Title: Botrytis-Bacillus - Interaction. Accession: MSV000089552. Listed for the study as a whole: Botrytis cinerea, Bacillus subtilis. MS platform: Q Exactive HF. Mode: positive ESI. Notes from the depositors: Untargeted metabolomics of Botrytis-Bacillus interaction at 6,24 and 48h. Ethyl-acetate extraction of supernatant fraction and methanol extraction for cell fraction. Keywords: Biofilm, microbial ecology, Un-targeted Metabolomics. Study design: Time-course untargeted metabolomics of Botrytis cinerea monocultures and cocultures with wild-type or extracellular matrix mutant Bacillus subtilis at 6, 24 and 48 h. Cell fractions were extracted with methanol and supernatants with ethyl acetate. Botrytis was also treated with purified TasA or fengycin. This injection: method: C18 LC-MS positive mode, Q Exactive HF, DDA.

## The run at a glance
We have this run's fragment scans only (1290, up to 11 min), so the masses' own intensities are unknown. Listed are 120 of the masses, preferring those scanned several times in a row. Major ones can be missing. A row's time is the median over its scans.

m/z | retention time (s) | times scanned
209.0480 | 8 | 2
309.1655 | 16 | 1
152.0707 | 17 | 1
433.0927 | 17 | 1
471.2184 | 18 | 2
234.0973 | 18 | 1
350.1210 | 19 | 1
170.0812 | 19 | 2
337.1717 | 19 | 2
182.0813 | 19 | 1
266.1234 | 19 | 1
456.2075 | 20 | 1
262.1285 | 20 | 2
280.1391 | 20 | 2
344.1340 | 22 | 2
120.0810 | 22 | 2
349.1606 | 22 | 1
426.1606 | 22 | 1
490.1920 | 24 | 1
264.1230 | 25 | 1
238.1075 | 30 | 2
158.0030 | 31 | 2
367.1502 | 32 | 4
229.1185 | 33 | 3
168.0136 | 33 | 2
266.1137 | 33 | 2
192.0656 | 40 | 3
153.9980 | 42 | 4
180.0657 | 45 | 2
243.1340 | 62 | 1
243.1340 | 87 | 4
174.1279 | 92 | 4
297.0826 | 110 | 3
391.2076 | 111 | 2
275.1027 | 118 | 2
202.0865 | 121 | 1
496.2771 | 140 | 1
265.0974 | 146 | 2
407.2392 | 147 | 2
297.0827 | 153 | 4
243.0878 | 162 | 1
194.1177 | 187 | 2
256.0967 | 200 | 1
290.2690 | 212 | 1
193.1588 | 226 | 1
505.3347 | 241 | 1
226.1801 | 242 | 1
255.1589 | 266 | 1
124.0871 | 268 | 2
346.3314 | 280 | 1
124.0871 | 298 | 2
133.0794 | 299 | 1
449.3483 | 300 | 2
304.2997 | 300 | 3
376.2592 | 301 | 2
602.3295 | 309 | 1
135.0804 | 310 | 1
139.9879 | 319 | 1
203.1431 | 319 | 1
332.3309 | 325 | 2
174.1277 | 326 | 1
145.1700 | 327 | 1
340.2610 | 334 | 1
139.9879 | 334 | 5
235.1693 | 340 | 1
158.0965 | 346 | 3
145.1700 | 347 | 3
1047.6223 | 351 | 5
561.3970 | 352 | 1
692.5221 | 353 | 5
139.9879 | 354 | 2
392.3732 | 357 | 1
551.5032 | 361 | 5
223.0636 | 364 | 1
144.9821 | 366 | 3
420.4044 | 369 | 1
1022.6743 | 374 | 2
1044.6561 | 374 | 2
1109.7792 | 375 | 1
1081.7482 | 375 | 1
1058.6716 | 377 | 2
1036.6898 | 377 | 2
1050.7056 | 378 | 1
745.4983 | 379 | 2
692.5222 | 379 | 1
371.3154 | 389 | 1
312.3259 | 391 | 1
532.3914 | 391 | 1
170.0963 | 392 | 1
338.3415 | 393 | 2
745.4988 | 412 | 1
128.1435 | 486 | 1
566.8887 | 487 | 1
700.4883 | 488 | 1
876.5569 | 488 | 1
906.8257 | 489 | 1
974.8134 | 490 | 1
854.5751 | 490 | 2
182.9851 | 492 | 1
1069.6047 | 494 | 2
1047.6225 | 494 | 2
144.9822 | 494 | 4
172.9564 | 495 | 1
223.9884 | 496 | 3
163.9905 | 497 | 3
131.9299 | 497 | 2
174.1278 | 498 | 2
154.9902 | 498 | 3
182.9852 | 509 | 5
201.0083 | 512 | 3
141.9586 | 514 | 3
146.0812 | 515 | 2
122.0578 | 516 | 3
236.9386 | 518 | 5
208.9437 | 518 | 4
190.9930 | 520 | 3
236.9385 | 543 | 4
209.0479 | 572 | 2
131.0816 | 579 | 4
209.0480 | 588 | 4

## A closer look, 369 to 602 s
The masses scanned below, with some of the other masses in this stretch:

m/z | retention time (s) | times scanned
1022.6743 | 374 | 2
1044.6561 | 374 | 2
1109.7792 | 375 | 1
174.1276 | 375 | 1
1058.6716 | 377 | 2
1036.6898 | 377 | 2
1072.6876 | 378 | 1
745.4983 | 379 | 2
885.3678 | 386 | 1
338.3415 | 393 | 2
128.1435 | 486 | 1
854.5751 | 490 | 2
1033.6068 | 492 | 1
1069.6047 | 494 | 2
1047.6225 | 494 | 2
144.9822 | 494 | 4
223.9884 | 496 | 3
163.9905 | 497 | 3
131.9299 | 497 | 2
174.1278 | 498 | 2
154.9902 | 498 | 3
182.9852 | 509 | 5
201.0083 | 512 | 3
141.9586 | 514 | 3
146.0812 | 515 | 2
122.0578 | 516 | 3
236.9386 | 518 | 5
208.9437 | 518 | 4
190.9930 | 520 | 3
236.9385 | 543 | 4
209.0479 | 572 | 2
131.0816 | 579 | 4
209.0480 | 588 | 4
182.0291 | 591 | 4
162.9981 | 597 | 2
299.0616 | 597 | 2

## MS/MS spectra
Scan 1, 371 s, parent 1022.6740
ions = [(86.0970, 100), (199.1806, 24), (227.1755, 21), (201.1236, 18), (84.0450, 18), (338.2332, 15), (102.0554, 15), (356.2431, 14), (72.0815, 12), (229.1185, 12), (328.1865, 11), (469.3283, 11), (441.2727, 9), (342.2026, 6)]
C52H92N7O13+; most likely C52H91N7O13 as [M+H]+. No structure assigned. Likely class: Peptidomimetics.
Fragment ions: 72.0815 C4H10N+; 84.0450 C4H6NO+; 86.0970 C5H12N+; 102.0554 C4H8NO2+; 199.1806 C11H23N2O+; 201.1236 C9H17N2O3+; 227.1755 C12H23N2O2+; 229.1185 C10H17N2O4+; 328.1865 C15H26N3O5+; 338.2332 C19H32NO4+; 342.2026 C16H28N3O5+; 356.2431 C19H34NO5+; 441.2727 C21H37N4O6+

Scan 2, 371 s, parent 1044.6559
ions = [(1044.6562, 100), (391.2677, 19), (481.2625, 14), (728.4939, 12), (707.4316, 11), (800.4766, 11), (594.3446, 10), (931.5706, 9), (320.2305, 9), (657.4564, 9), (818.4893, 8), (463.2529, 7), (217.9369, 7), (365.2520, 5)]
Elutes with scan 1, and together they fit one molecule, C52H91N7O13, as [M+H]+ there and [M+Na]+ here. [M+Na]+ of Surfactin B (C52H91N7O13); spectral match. CC(C)CCCCCCCCC1CC(=O)NC(CCC(=O)O)C(=O)NC(CC(C)C)C(=O)NC(CC(C)C)C(=O)NC(C(C)C)C(=O)NC(CC(=O)O)C(=O)NC(CC(C)C)C(=O)NC(CC(C)C)C(=O)O1 Branching and double-bond position are not determined by this spectrum. Class: Organic acids and derivatives > Peptidomimetics.

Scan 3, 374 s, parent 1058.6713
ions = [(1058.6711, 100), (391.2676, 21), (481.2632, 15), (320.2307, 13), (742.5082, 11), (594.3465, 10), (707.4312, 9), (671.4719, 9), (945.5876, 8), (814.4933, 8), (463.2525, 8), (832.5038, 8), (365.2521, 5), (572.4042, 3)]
C53H93N7NaO13+; most likely C53H93N7O13 as [M+Na]+. No structure assigned. Likely class: Peptidomimetics.
Fragment ions: 945.5876 C47H82N6NaO12+ loss of C6H11NO; 1058.6711 C53H93N7NaO13+ precursor

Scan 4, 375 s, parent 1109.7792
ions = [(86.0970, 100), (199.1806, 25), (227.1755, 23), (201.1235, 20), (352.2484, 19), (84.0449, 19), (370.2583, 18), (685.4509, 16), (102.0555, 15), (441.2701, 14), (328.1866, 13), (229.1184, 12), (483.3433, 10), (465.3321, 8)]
C57H105N8O13+; most likely C57H101N7O13 as [M+NH4]+. No structure assigned. Likely class: Peptidomimetics.
Fragment ions: 84.0449 C4H6NO+; 86.0970 C5H12N+; 102.0555 C4H8NO2+; 199.1806 C11H23N2O+; 201.1235 C9H17N2O3+; 227.1755 C12H23N2O2+; 229.1184 C10H17N2O4+; 328.1866 C15H26N3O5+; 352.2484 C20H34NO4+; 483.3433 C26H47N2O6+

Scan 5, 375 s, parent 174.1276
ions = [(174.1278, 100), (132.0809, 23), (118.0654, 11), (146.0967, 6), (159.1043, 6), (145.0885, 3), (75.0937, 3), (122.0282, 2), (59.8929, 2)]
[M+H]+ of C12H15N, probably 2,2,4-Trimethyl-1,2-dihydroquinoline, CC1=CC(C)(C)Nc2ccccc21. Likely class: Quinolines and derivatives.
Fragment ions: 118.0654 C8H8N+ loss of C4H8; 132.0809 C9H10N+ loss of C3H6; 145.0885 C10H11N+•; 146.0967 C10H12N+ loss of C2H4; 159.1043 C11H13N+•; 174.1278 C12H16N+ precursor
Chance of each structure for C12H15N [M+H]+: 2,2,4-Trimethyl-1,2-dihydroquinoline, CC1=CC(C)(C)Nc2ccccc21 83%; not listed 17%

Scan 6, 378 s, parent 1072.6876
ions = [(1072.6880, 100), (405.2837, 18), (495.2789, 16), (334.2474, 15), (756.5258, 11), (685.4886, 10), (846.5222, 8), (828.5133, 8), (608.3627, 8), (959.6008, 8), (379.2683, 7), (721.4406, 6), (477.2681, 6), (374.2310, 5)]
[M+Na]+ of C54H95N7O13; a weak lead is CC(C)CCCCCCCCCCC1CC(O)=NC(CCC(=O)O)C(O)=NC(CC(C)C)C(O)=NC(CC(C)C)C(O)=NC(CC(C)C)C(O)=NC(CC(=O)O)C(O)=NC(CC(C)C)C(O)=NC(C(C)C)C(=O)O1 or something close to it. Likely class: Peptidomimetics.
Fragment ions: 334.2474 C17H33N3NaO2+; 959.6008 C51H83N4O13+; 1072.6880 C54H95N7NaO13+ precursor

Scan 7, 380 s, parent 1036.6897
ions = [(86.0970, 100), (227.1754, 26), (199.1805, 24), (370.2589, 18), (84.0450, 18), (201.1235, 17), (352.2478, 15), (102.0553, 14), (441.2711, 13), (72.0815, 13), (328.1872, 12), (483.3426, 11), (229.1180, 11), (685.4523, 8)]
Appears at about the same time as scan 3, and together they fit one molecule, C53H93N7O13, as [M+Na]+ there and [M+H]+ here. The ion is then C53H94N7O13+.
Fragment ions: 72.0815 C4H10N+; 84.0450 C4H6NO+; 86.0970 C5H12N+; 102.0553 C4H8NO2+; 199.1805 C11H23N2O+; 201.1235 C9H17N2O3+; 227.1754 C12H23N2O2+; 229.1180 C10H17N2O4+; 328.1872 C15H26N3O5+; 370.2589 C20H36NO5+

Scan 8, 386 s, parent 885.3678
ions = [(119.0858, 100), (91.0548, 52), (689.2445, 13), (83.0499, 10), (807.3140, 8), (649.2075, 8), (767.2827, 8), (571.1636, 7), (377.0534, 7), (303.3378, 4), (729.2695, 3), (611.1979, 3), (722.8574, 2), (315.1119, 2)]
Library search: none. Formula: undetermined. Small ions: 119.0858 C9H11+, 91.0548 C7H7+, 83.0499 C5H7O+.

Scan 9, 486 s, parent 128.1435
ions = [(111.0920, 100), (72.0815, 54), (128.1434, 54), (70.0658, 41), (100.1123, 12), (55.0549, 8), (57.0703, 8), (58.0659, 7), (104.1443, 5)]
C8H18N+; most likely C8H17N as [M+H]+. No structure assigned. Likely class: Organonitrogen compounds.
Fragment ions: 55.0549 C4H7+ loss of C4H11N; 57.0703 C4H9+ loss of C4H9N; 58.0659 C3H8N+ loss of C5H10; 70.0658 C4H8N+ loss of C4H10; 72.0815 C4H10N+ loss of C4H8; 100.1123 C6H14N+ loss of C2H4; 128.1434 C8H18N+ precursor

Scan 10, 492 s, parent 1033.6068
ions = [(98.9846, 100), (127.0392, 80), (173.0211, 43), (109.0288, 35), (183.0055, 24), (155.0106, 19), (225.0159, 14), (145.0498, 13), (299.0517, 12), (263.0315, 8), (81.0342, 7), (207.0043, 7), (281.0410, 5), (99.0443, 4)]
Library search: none. Formula: undetermined. Small ions: 145.0498 C6H9O4+, 127.0392 C6H7O3+, 109.0288 C6H5O2+, 81.0342 C5H5O+.

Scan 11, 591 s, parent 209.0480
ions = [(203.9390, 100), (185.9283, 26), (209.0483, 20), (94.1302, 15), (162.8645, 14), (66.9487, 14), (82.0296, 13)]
Reads as inorganic or metal-containing ion. This scan alone may not settle the call.

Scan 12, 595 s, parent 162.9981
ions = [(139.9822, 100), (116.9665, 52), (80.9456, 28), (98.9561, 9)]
Reads as inorganic or metal-containing ion.

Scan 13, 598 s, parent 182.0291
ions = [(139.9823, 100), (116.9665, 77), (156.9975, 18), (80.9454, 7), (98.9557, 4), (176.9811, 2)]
Reads as inorganic or metal-containing ion.

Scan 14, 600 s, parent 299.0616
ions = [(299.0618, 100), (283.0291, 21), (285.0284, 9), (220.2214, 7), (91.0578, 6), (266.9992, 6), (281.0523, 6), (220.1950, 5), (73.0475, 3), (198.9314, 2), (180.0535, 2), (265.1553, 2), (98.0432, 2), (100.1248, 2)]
Ion formula probably C12H16N2O3PS+. This scan alone may not settle the call.

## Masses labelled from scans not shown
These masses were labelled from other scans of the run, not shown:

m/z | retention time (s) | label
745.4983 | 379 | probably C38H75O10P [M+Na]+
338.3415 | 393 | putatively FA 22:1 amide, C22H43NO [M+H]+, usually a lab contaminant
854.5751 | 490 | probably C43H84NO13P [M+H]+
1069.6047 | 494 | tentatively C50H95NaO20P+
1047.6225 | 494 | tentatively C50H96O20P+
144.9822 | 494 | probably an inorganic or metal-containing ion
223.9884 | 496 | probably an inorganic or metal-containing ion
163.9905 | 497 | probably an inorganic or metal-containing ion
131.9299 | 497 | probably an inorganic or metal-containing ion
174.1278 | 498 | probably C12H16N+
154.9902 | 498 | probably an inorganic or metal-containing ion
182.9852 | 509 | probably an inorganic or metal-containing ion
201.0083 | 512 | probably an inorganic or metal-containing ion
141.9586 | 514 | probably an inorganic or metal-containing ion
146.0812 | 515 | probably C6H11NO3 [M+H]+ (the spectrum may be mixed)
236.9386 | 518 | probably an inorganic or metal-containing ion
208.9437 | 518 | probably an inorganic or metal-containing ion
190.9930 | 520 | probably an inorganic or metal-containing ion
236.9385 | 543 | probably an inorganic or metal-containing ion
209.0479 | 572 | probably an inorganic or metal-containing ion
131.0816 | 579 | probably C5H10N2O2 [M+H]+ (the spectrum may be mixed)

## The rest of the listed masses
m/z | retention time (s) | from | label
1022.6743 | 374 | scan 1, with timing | probably [M+H]+ of the molecule that gives 1044.6561 (putatively Surfactin B or an isomer)
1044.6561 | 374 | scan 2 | putatively Surfactin B or an isomer, C52H91N7O13 [M+Na]+
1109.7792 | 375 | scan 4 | probably C57H101N7O13 [M+NH4]+
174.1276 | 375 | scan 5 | likely 2,2,4-Trimethyl-1,2-dihydroquinoline, C12H15N [M+H]+, usually a lab contaminant
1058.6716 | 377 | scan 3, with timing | probably [M+Na]+ of the molecule that gives 1036.6898 (C53H93N7O13)
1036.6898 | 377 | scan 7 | probably C53H93N7O13 [M+H]+
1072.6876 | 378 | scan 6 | tentatively CC(C)CCCCCCCCCCC1CC(O)=NC(CCC(=O)O)C(O)=NC(CC(C)C)C(O)=NC(CC(C)C)C(O)=NC(CC(C)C)C(O)=NC(CC(=O)O)C(O)=NC(CC(C)C)C(O)=NC(C(C)C)C(=O)O1 or an isomer, C54H95N7O13 [M+Na]+
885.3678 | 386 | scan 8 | unknown
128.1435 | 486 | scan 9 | probably C8H17N [M+H]+
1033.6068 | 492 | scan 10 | unknown
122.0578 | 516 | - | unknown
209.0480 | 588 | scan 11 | probably an inorganic or metal-containing ion
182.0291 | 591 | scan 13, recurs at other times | probably an inorganic or metal-containing ion (perhaps background, or a peak's tail)
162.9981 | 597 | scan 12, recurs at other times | probably an inorganic or metal-containing ion (perhaps background, or a peak's tail)
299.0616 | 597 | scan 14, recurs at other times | tentatively C12H16N2O3PS+ (perhaps background, or a peak's tail)

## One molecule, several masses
- At 374 s, 2 masses probably come from one molecule, putatively Surfactin B or an isomer (C52H91N7O13): 1044.6561 [M+Na]+ and 1022.6743 [M+H]+.
- At 377 s, 2 masses probably come from one molecule, C53H93N7O13: 1036.6898 [M+H]+ and 1058.6716 [M+Na]+.